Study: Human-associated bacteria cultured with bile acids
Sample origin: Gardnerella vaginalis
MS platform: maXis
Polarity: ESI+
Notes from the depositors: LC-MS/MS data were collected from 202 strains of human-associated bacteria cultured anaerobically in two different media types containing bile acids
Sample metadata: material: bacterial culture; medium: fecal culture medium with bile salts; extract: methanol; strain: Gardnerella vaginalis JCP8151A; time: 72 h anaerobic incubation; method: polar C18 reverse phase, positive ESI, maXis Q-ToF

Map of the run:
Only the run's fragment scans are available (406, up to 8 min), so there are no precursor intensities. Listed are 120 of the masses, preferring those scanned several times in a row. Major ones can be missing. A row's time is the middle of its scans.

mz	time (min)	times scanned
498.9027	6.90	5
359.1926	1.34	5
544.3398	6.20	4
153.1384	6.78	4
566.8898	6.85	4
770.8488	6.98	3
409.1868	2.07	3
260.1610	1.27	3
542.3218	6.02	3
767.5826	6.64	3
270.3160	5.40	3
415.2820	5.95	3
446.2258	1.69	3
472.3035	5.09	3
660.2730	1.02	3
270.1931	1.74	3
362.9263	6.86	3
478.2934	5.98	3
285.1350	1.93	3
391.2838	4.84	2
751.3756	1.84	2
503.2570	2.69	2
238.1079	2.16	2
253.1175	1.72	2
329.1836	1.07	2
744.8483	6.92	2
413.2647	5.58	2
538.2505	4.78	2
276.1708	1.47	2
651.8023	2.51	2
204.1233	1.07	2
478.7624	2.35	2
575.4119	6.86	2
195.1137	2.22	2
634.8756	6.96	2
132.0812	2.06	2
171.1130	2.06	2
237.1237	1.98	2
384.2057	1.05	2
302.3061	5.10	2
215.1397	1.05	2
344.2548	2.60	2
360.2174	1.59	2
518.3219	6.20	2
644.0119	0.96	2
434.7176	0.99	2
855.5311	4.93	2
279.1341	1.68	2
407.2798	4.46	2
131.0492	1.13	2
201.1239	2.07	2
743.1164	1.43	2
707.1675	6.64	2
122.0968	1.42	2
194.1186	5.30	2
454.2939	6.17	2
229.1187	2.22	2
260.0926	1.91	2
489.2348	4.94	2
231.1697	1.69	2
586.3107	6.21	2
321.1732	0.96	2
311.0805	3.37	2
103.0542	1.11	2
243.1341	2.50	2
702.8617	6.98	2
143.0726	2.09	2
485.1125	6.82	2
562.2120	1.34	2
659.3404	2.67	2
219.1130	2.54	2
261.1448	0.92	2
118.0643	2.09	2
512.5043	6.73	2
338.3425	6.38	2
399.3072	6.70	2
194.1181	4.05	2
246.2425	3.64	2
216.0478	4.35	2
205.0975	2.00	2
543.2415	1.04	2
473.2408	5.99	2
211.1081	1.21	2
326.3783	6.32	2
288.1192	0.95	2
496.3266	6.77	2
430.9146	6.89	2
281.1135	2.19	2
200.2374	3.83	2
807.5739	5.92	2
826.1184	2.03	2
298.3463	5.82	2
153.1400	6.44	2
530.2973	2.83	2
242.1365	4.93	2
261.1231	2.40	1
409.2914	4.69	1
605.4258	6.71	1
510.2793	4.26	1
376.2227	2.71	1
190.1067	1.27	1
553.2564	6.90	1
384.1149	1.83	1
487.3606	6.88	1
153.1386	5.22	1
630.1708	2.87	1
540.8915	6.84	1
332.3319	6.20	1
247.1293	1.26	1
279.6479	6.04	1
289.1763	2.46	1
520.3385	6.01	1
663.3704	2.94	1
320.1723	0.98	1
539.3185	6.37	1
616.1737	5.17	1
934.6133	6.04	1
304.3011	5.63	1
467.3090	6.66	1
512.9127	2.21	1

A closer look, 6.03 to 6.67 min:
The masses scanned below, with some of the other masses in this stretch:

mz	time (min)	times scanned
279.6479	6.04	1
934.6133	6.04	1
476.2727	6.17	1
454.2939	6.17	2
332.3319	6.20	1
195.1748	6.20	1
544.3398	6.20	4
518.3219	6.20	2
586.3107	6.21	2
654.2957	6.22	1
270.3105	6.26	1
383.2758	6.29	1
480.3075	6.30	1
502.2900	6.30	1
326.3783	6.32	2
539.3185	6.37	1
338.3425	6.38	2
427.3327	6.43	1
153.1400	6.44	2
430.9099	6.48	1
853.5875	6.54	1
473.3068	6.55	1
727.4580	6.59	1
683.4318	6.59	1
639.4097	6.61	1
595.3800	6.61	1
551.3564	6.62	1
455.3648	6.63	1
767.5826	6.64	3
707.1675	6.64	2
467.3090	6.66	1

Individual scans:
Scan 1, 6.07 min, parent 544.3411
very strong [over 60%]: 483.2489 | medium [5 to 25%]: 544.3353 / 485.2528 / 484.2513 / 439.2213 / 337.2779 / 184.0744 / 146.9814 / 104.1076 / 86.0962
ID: Tentative composition C28H51NO7P+. Some main peaks are unassigned, so the spectrum may be mixed.

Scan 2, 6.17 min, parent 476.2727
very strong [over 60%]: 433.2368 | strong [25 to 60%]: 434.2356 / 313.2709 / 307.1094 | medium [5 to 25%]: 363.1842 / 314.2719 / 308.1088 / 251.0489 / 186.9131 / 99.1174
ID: Tentative composition C21H44NNaO7P+.

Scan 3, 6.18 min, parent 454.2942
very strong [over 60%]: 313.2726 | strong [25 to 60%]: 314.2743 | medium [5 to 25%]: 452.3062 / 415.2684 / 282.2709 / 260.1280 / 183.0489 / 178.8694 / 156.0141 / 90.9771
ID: [M+H]+ of LPE 16:0, C21H44NO7P (rule-based lipid annotation).
Peaks: m/z 313.2726 C19H37O3+

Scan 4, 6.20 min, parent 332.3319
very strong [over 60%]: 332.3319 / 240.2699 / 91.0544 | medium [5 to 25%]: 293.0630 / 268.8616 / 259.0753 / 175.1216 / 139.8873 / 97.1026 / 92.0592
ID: Tentatively Benzyl-dimethyl-tetradecylammonium, CCCCCCCCCCCCCC[N+](C)(C)Cc1ccccc1 or a related isomer (C23H42N, [M]+). A better scan would help confirm this. Estimated probability 0.52.
Peaks: m/z 91.0544 C7H7+; m/z 240.2699 C16H34N+; m/z 332.3319 C23H42N+ (precursor)

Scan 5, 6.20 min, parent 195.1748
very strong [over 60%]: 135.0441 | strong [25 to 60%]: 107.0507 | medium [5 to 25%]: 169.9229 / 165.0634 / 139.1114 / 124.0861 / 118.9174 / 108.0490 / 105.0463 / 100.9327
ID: The ion is C13H23O+. A better scan would help confirm this. Some main peaks are unassigned, so the spectrum may be mixed.

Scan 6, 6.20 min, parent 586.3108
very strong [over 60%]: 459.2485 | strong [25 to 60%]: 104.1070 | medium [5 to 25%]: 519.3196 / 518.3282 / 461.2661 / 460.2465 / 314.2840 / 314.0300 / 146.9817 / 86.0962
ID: Small ions: 104.1070 C5H14NO+, 86.0962 C5H12N+.

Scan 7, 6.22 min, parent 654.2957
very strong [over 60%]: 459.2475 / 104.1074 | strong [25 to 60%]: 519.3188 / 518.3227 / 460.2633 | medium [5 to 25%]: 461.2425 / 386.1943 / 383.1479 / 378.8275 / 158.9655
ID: Small ions: 104.1074 C5H14NO+.

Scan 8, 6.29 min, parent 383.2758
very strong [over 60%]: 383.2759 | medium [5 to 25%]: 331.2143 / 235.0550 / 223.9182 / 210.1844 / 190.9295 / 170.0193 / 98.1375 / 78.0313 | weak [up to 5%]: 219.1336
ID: Tentative composition C20H40NaO5+. This ion alone may not settle the call.

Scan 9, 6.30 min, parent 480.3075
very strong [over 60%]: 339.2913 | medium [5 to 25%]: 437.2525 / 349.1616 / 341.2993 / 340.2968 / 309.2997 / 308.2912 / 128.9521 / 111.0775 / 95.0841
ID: LPE 18:1, C23H46NO7P, [M+H]+; lysophosphatidylethanolamine by its class-specific fragments. The chain is known only by its carbons and double bonds.
Peaks: m/z 339.2913 C21H39O3+

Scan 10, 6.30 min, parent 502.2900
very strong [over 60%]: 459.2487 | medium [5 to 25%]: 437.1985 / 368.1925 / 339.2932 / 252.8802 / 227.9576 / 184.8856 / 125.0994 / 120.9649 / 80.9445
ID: Appears at about the same time as scan 9, and together they fit one molecule, C23H46NO7P, as [M+H]+ there and [M+Na]+ here. Tentatively the lipid LPE 18:1 (C23H46NO7P, [M+Na]+).

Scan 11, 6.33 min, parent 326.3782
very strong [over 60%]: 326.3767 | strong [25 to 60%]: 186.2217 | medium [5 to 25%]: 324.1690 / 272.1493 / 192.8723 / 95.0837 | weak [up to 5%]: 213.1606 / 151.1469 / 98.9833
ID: Tentatively Didecyl-dimethylammonium, CCCCCCCCCC[N+](C)(C)CCCCCCCCCC or a related isomer (C22H48N, [M]+). Estimated probability 0.62. Class: Organonitrogen compounds.
Peaks: m/z 186.2217 C12H28N+; m/z 326.3767 C22H48N+ (precursor)

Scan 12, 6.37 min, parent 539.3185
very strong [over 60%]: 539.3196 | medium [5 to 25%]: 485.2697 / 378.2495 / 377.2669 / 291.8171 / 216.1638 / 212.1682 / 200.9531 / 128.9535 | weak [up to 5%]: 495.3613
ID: Losses from the precursor: C6H10O5 to 377.2669.

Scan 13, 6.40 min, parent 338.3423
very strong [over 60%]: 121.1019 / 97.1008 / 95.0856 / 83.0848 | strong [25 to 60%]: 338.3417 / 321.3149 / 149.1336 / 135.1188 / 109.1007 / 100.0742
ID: Ion C22H44NO+, likely [M+H]+ of C22H43NO; structure open. Estimated probability 0.96. Class: Fatty Acyls.
Peaks: m/z 83.0848 C6H11+; m/z 95.0856 C7H11+; m/z 97.1008 C7H13+; m/z 109.1007 C8H13+; m/z 121.1019 C9H13+; m/z 321.3149 C22H41O+; m/z 338.3417 C22H44NO+ (precursor)

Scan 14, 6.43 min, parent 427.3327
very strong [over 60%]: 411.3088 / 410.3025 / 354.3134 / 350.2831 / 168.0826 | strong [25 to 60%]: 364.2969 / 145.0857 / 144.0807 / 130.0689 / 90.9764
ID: The ion is C27H43N2O2+. A better scan would help confirm this.

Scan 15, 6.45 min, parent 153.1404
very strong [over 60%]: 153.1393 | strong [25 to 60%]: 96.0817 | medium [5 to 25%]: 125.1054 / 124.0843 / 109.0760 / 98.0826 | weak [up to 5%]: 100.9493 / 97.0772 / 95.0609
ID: Losses from the precursor: C4H8 to 97.0772. Small ions: 109.0760 C6H9N2+, 95.0609 C5H7N2+.

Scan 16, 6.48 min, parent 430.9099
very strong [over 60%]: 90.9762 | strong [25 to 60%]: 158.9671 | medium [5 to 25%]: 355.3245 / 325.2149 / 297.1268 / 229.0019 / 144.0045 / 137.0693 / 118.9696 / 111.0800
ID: Reads as salt cluster ion. A better scan would help confirm this. Estimated probability 0.78.

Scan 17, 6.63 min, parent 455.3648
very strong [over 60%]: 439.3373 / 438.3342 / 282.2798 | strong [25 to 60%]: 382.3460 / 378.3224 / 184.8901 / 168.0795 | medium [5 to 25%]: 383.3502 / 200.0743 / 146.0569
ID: Tentative composition C29H47N2O2+. A better scan would help confirm this.

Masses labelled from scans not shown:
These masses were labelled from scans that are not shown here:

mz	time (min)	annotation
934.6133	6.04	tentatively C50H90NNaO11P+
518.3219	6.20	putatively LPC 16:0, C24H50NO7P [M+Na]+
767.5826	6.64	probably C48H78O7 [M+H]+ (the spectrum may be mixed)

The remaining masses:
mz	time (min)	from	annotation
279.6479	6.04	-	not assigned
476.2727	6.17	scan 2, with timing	probably [M+Na]+ of the molecule that gives 454.2939 (LPE 16:0)
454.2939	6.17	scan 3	LPE 16:0, C21H44NO7P [M+H]+
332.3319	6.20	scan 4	tentatively Benzyl-dimethyl-tetradecylammonium or an isomer, C23H42N [M]+, usually a lab contaminant
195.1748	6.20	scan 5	probably C13H23O+ (the spectrum may be mixed)
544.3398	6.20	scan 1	tentatively C28H51NO7P+ (the spectrum may be mixed)
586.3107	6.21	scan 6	not assigned
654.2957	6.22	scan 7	not assigned
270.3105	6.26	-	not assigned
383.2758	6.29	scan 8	tentatively C20H40NaO5+
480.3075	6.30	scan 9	LPE 18:1, C23H46NO7P [M+H]+
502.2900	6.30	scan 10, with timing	probably [M+Na]+ of the molecule that gives 480.3075 (LPE 18:1)
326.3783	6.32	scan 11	tentatively Didecyl-dimethylammonium or an isomer, C22H48N [M]+, usually a lab contaminant
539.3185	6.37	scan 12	not assigned
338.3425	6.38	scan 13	probably C22H43NO [M+H]+
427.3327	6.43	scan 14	probably C27H43N2O2+
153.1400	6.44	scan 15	not assigned
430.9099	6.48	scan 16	probably a salt cluster ion
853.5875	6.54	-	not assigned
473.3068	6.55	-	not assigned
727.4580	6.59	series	likely an ethoxylated polymer, in a series with steps of C2H4O
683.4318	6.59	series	likely an ethoxylated polymer, in a series with steps of C2H4O
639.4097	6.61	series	likely an ethoxylated polymer, in a series with steps of C2H4O
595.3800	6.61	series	likely an ethoxylated polymer, in a series with steps of C2H4O
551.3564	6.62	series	likely an ethoxylated polymer, in a series with steps of C2H4O
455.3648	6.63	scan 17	tentatively C29H47N2O2+
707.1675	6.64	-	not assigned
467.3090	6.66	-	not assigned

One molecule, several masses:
- At 6.17 min, 2 masses probably come from one molecule, LPE 16:0 (C21H44NO7P): 454.2939 [M+H]+ and 476.2727 [M+Na]+.
- At 6.30 min, 2 masses probably come from one molecule, LPE 18:1 (C23H46NO7P): 480.3075 [M+H]+ and 502.2900 [M+Na]+.